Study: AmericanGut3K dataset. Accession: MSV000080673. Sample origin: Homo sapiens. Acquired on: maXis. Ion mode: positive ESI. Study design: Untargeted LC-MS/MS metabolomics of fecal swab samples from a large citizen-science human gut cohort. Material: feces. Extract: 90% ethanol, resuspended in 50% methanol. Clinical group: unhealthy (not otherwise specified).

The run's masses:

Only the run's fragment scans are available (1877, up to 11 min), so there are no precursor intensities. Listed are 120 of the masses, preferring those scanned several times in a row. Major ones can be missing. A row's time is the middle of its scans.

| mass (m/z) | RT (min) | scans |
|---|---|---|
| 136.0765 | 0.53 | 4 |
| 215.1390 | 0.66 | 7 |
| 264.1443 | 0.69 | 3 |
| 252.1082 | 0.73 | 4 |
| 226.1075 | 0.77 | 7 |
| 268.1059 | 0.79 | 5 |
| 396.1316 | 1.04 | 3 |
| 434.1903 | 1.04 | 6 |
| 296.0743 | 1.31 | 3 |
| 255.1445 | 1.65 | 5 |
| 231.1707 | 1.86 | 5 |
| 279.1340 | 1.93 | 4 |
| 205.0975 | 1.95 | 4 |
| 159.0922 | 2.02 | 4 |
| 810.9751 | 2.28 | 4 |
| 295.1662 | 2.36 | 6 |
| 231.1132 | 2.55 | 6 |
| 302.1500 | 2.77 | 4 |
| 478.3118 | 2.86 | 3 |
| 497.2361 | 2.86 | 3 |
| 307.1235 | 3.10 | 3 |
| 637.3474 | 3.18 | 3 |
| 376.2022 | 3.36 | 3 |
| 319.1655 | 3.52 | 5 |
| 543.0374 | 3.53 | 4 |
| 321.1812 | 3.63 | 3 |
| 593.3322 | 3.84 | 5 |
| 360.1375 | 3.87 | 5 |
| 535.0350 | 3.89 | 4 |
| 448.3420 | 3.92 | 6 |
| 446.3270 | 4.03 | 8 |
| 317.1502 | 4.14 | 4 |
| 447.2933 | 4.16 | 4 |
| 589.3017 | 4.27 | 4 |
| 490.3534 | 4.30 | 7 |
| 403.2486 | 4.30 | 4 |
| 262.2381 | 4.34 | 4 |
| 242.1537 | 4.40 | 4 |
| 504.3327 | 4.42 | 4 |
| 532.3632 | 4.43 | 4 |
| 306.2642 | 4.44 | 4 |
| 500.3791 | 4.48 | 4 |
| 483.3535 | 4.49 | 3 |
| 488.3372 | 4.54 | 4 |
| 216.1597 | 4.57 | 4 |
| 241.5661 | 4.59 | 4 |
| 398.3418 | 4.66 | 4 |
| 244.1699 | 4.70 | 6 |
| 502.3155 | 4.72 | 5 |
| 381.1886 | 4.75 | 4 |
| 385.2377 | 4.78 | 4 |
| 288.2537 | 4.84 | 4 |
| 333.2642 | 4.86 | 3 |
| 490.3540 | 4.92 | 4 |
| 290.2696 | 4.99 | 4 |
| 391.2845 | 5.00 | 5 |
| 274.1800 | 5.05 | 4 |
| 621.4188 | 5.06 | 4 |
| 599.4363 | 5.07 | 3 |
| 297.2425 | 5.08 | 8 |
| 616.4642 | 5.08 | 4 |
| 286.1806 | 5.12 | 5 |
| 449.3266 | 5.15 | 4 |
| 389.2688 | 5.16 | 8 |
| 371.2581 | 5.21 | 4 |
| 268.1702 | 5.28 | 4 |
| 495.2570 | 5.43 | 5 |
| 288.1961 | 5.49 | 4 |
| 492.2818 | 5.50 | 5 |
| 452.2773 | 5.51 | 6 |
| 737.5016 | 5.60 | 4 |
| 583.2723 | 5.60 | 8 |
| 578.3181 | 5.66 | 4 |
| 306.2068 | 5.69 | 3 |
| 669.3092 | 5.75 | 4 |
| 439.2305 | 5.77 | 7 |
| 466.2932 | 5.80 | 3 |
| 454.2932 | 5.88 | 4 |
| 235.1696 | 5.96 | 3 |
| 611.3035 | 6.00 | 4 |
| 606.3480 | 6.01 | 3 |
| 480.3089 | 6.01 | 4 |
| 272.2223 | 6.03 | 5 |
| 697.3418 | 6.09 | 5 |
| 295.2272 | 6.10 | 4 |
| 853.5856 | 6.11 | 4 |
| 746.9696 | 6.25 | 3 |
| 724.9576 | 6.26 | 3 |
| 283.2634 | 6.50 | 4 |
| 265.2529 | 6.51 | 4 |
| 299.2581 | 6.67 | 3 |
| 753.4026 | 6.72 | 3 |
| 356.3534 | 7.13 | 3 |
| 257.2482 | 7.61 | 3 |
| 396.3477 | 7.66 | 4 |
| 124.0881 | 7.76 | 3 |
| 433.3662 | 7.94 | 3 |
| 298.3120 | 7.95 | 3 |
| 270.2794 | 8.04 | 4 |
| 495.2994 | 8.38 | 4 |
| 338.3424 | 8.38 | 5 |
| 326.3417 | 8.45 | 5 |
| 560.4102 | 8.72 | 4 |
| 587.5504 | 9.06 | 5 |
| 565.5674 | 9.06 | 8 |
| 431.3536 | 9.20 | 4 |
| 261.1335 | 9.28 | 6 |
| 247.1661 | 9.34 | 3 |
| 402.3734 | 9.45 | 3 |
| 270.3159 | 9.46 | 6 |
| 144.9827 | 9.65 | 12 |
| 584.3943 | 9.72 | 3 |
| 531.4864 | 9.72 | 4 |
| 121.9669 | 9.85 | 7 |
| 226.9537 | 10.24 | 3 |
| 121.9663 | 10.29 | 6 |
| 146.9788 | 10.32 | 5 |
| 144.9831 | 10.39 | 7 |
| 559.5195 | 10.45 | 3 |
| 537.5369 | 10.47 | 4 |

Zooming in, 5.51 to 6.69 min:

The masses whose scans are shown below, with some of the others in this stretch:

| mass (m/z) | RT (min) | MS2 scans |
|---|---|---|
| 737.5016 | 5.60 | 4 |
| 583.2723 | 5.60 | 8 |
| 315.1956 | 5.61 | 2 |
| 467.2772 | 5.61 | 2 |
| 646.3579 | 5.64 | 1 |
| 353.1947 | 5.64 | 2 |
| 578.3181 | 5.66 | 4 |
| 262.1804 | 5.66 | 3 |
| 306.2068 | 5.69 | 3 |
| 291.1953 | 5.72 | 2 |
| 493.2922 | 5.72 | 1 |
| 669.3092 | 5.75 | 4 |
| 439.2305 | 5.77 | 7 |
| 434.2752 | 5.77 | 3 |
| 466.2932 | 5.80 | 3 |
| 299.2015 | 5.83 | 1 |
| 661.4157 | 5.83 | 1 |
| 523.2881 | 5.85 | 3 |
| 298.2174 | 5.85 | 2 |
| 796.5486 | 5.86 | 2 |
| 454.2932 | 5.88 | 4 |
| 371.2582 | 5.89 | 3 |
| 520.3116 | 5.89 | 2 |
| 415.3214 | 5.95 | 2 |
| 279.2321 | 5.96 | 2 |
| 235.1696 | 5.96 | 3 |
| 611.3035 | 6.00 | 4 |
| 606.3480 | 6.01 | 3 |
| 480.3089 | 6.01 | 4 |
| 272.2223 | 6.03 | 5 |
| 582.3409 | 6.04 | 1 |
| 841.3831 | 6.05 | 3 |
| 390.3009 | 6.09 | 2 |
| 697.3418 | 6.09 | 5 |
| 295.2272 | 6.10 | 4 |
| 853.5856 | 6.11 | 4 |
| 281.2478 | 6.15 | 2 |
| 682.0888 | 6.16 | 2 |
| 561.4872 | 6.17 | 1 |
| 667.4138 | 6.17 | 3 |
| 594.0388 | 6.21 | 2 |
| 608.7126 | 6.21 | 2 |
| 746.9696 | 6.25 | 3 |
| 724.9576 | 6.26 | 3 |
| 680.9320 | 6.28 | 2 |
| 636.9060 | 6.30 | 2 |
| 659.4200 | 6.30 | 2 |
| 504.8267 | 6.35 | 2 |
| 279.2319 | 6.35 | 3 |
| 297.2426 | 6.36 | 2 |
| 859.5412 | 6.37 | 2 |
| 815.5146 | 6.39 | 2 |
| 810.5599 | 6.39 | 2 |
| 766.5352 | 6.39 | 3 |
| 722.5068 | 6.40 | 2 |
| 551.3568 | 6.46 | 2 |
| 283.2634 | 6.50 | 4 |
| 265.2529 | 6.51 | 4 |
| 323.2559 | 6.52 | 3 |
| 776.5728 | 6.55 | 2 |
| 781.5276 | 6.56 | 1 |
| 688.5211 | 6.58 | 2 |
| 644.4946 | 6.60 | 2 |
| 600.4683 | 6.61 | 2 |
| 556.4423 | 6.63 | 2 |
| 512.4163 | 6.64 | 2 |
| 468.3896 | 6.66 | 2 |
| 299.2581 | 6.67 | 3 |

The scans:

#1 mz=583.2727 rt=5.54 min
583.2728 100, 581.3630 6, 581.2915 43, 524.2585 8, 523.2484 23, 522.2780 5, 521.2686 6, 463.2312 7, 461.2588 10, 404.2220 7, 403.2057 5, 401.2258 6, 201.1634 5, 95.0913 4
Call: Ion formula probably C27H44NaO12+. This scan alone may not settle the call.

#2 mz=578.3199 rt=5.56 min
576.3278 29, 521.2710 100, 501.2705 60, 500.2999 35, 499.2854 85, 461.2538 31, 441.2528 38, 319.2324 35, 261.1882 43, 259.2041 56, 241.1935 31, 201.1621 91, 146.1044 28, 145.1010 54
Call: Ion formula probably C27H48NO12+. This scan alone may not settle the call.

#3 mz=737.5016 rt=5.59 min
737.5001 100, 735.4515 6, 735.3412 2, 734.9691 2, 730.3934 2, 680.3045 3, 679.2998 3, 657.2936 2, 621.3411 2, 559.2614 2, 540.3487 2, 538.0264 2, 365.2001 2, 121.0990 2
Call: Not annotated.

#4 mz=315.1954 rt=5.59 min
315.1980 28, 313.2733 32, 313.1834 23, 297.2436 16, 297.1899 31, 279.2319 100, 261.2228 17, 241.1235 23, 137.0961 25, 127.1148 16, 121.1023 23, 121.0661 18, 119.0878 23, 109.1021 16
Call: Ion formula C20H27O3+; adduct and structure open. Much of the strong signal is not assigned to this ion.

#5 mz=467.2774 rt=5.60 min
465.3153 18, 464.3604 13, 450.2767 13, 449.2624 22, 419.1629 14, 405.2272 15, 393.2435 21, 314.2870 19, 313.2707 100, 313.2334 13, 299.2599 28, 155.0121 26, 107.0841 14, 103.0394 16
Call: Ion formula probably C22H44O8P+. This scan alone may not settle the call.

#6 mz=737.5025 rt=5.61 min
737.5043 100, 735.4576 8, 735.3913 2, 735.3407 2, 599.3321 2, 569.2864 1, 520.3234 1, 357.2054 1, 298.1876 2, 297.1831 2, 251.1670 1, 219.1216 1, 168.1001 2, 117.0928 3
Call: Ion formula C36H74NaO13+; adduct and structure open. Another ion of the same compound would help confirm this.

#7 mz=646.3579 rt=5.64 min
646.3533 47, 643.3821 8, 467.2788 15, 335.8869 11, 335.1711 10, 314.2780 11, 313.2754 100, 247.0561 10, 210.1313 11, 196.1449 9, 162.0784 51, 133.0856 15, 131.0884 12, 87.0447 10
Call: Low-mass fragments fit 87.0447 C4H7O2+.

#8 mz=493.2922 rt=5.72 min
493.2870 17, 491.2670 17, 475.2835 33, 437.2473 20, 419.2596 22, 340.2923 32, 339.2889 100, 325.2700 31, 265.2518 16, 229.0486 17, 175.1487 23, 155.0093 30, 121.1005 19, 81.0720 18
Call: Precursor loses H2O to 475.2835.

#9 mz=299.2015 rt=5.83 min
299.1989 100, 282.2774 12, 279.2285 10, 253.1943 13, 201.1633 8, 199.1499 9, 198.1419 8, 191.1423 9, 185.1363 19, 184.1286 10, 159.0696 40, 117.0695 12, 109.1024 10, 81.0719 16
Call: No annotation.

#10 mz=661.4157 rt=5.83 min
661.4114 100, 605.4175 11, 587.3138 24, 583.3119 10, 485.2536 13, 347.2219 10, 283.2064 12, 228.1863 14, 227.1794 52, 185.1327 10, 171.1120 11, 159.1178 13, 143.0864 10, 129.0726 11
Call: Low-mass fragments fit 159.1178 C12H15+, 143.0864 C11H11+.

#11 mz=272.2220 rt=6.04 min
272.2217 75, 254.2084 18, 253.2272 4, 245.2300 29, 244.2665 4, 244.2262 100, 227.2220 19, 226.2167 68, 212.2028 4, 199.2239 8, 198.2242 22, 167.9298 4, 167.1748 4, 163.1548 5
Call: Ion formula C15H30NO3+; adduct and structure open. This scan alone may not settle the call.

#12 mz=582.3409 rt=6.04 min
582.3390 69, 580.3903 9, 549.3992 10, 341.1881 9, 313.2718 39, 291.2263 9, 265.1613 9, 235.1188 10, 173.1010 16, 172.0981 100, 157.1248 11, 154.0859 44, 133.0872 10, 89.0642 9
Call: Low-mass fragments fit 172.0981 C8H14NO3+, 133.0872 C6H13O3+.

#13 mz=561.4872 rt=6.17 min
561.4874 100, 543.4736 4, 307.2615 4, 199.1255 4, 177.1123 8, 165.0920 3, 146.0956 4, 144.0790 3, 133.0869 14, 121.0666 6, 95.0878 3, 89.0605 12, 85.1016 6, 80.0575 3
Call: Ion formula probably C36H65O4+.

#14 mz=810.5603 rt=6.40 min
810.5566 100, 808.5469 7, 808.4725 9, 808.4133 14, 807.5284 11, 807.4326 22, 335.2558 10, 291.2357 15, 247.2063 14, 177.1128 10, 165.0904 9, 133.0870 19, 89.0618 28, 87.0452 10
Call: Ion formula probably C41H80NO14+. This scan alone may not settle the call.

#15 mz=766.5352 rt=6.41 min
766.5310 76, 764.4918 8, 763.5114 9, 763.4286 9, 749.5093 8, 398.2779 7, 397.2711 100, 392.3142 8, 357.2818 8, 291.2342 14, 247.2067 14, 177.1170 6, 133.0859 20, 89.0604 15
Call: Ion formula probably C39H76NO13+. This scan alone may not settle the call.

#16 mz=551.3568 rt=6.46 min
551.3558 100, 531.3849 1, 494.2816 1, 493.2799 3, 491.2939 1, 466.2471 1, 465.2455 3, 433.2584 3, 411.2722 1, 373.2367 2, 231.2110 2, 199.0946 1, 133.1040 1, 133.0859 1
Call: Ion formula probably C29H52NaO8+. Another ion of the same compound would help confirm this. Confidence 0.79.
Peak assignments: m/z 493.2799 C25H42NaO8+ loss of C4H10; m/z 433.2584 C23H38NaO6+; m/z 411.2722 C21H40NaO6+; m/z 373.2367 C21H34NaO4+; m/z 231.2110 C17H27+; m/z 199.0946 C8H16NaO4+

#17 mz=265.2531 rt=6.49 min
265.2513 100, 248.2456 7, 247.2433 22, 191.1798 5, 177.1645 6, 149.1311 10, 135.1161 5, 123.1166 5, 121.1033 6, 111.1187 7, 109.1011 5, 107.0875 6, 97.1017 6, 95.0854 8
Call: Precursor loses H2O to 247.2433. Low-mass fragments fit 109.1011 C8H13+, 97.1017 C7H13+, 95.0854 C7H11+.

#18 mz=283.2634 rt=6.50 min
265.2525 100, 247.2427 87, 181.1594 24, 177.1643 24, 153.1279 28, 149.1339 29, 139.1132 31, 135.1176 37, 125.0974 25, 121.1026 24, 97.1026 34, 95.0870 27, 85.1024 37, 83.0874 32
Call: Ion formula C18H35O2+; adduct and structure open. This scan alone may not settle the call. Confidence 0.98.
Peak assignments: m/z 247.2427 C18H31+ loss of 2 H2O; m/z 181.1594 C12H21O+; m/z 153.1279 C10H17O+; m/z 149.1339 C11H17+; m/z 139.1132 C9H15O+; m/z 135.1176 C10H15+; m/z 125.0974 C8H13O+; m/z 121.1026 C9H13+; m/z 95.0870 C7H11+; m/z 85.1024 C6H13+

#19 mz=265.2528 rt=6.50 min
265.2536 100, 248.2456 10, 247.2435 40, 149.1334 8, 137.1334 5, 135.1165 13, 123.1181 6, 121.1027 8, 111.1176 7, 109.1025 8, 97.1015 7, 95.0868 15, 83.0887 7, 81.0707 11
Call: Likely formula C18H34O2 ([M+H-H2O]+, ion C18H33O+). Confidence 0.81.
Peak assignments: m/z 265.2536 precursor; m/z 247.2435 C18H31+ loss of H2O; m/z 149.1334 C11H17+; m/z 137.1334 C10H17+; m/z 135.1165 C10H15+; m/z 123.1181 C9H15+; m/z 121.1027 C9H13+; m/z 111.1176 C8H15+; m/z 109.1025 C8H13+; m/z 97.1015 C7H13+; m/z 95.0868 C7H11+; m/z 81.0707 C6H9+

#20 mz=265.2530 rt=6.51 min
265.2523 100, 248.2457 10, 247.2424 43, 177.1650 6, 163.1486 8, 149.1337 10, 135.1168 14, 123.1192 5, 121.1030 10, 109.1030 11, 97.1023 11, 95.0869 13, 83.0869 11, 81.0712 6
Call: Ion formula C18H33O+; adduct and structure open. This scan alone may not settle the call. Confidence 0.98.
Peak assignments: m/z 265.2523 precursor; m/z 247.2424 C18H31+ loss of H2O; m/z 177.1650 C13H21+ loss of C5H12O; m/z 163.1486 C12H19+; m/z 149.1337 C11H17+; m/z 135.1168 C10H15+; m/z 97.1023 C7H13+; m/z 95.0869 C7H11+; m/z 83.0869 C6H11+; m/z 81.0712 C6H9+

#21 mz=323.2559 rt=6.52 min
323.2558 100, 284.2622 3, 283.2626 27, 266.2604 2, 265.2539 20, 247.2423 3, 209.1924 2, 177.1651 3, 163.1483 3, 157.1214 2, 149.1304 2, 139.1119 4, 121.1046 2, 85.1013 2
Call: Ion formula probably C18H36NaO3+. Confidence 0.85.
Peak assignments: m/z 323.2558 precursor; m/z 265.2539 C18H33O+; m/z 247.2423 C18H31+; m/z 177.1651 C13H21+; m/z 163.1483 C12H19+; m/z 139.1119 C9H15O+; m/z 85.1013 C6H13+

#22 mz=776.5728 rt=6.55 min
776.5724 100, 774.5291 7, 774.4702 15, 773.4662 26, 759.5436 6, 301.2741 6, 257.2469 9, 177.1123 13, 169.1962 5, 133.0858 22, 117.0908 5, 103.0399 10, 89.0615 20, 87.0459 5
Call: Likely formula C38H78O14 ([M+NH4]+, ion C38H82NO14+).

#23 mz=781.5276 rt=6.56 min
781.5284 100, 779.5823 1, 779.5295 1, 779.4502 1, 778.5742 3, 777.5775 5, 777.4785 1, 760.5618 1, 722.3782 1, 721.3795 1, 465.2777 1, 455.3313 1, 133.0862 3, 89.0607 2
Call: Elutes with scan 22, and the two masses fit one molecule, C38H78O14, as [M+NH4]+ there and [M+Na]+ here. The ion is then C38H78NaO14+.

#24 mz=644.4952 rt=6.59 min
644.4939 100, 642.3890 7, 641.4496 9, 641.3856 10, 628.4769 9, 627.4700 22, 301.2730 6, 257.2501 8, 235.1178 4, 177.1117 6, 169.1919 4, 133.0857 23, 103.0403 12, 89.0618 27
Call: Ion formula probably C32H70NO11+.

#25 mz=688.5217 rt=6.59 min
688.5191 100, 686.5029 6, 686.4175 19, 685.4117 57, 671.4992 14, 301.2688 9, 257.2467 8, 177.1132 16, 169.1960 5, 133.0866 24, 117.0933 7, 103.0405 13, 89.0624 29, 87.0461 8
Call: Precursor loses NH3 to 671.4992. Low-mass fragments fit 169.1960 C12H25+, 133.0866 C6H13O3+.

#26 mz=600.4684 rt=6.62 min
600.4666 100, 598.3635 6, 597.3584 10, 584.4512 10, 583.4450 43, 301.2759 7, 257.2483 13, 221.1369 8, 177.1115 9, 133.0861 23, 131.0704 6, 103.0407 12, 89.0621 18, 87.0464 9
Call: Precursor loses NH3 to 583.4450.

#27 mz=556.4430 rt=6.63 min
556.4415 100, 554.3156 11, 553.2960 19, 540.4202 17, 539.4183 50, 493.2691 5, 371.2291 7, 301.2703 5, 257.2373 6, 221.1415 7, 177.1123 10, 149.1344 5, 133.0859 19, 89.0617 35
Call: Likely formula C28H58O9 ([M+NH4]+, ion C28H62NO9+). This scan alone may not settle the call. Confidence 0.83.
Peak assignments: m/z 556.4415 precursor; m/z 539.4183 C28H59O9+ loss of NH3; m/z 371.2291 C16H35O9+; m/z 221.1415 C13H19NO2+•; m/z 177.1123 C8H17O4+; m/z 133.0859 C6H13O3+
Possible structures for C28H58O9 [M+NH4]+ (probability): 42% Octaethylene glycol monododecyl ether, CCCCCCCCCCCCOCCOCCOCCOCCOCCOCCOCCOCCO; 7% CCCCCCCOCCOCCOCCOCCOCCOCCOCCOCCOCCCCC; 4% CCCCCCOCCOCCOCCOCCOCCOCCOCCOCCOCCCCCC; 47% something else

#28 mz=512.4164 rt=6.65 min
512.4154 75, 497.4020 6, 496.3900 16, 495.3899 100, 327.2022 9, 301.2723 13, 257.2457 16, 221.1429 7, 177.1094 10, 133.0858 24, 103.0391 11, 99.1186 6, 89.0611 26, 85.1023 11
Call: Ion formula probably C26H58NO8+. This scan alone may not settle the call. Confidence 0.73.
Peak assignments: m/z 512.4154 precursor; m/z 495.3899 C26H55O8+ loss of NH3; m/z 327.2022 C14H31O8+; m/z 133.0858 C6H13O3+; m/z 103.0391 C4H7O3+; m/z 89.0611 C4H9O2+; m/z 85.1023 C6H13+
Possible structures for C26H54O8 [M+NH4]+ (probability): 24% Dodecylheptaglycol, CCCCCCCCCCCCOCCOCCOCCOCCOCCOCCOCCO; 76% something else

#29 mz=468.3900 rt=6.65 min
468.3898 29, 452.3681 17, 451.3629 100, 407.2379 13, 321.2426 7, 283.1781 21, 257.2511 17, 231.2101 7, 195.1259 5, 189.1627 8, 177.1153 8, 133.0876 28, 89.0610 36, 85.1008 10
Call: Ion formula probably C24H54NO7+. This scan alone may not settle the call.

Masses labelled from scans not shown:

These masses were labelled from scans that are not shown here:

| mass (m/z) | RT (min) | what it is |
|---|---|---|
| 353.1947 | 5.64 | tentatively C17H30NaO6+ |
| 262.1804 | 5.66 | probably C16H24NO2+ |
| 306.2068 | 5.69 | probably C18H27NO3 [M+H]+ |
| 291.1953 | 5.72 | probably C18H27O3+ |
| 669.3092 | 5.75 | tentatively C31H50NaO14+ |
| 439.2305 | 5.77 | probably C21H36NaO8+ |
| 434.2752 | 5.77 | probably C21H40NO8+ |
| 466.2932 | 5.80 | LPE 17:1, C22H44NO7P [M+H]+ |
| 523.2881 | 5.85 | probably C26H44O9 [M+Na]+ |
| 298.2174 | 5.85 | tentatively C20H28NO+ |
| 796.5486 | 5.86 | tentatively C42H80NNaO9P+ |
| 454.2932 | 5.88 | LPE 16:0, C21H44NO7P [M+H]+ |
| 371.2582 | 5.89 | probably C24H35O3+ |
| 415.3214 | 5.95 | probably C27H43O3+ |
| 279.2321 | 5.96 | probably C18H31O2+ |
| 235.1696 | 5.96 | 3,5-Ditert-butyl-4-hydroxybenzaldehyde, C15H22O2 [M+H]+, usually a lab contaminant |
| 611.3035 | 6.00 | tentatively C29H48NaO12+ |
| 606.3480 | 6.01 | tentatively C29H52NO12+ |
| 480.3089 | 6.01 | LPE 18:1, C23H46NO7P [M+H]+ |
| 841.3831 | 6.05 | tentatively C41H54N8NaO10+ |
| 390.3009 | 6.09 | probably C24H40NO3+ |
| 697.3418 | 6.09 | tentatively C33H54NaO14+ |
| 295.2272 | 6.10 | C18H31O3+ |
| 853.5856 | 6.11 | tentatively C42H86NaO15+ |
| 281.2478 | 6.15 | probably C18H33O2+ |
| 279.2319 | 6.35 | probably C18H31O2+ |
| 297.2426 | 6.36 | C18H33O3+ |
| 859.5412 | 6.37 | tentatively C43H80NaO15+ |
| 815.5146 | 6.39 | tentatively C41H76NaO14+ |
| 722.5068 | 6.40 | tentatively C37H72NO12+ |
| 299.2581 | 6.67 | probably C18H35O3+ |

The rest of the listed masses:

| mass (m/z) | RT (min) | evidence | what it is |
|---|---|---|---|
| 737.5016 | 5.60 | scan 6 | probably C36H74NaO13+ |
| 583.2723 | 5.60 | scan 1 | tentatively C27H44NaO12+ |
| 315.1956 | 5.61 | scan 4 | probably C20H27O3+ (the spectrum may be mixed) |
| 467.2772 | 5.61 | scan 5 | tentatively C22H44O8P+ |
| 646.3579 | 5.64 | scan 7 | not assigned |
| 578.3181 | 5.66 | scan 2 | tentatively C27H48NO12+ |
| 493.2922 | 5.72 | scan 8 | not assigned |
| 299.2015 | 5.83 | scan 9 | not assigned |
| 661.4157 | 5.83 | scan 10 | not assigned |
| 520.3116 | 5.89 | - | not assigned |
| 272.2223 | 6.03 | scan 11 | probably C15H30NO3+ |
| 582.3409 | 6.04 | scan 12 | not assigned |
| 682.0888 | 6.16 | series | likely an ethoxylated polymer, in a series 44.026 Da apart in neutral mass |
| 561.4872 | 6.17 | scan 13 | tentatively C36H65O4+ |
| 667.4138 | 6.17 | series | likely an ethoxylated polymer, in a series 44.026 Da apart in neutral mass |
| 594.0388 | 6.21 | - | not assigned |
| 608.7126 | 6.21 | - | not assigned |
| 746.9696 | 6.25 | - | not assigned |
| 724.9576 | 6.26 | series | likely an ethoxylated polymer, in a series 44.026 Da apart in neutral mass |
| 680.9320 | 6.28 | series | likely an ethoxylated polymer, in a series 44.026 Da apart in neutral mass |
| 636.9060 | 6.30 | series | likely an ethoxylated polymer, in a series 44.026 Da apart in neutral mass |
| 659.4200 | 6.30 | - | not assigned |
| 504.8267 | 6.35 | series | likely an ethoxylated polymer, in a series 44.026 Da apart in neutral mass |
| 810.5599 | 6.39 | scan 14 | tentatively C41H80NO14+ |
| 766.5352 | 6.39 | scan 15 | tentatively C39H76NO13+ |
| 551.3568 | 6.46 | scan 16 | tentatively C29H52NaO8+ |
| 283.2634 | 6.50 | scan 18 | probably C18H35O2+ |
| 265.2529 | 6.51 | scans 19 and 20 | probably C18H34O2 [M+H-H2O]+ |
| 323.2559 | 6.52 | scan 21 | tentatively C18H36NaO3+ |
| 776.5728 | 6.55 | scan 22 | probably C38H78O14 [M+NH4]+, in a PEG-type series, so probably a contaminant |
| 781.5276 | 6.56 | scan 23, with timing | probably [M+Na]+ of the molecule that gives 776.5728 (C38H78O14), in a PEG-type series, so probably a contaminant |
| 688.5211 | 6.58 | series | likely an ethoxylated polymer, in a series 44.026 Da apart in neutral mass |
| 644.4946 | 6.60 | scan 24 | tentatively C32H70NO11+, in a PEG-type series, so probably a contaminant |
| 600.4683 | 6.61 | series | likely an ethoxylated polymer, in a series 44.026 Da apart in neutral mass |
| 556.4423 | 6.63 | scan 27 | probably C28H58O9 [M+NH4]+, in a PEG-type series, so probably a contaminant |
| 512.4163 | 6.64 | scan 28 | tentatively C26H58NO8+, in a PEG-type series, so probably a contaminant |
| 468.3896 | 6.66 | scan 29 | tentatively C24H54NO7+, in a PEG-type series, so probably a contaminant |

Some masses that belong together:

- At 6.55 min, 2 masses probably come from one molecule, C38H78O14, in a PEG-type series, so probably a contaminant: 776.5728 [M+NH4]+ and 781.5276 [M+Na]+.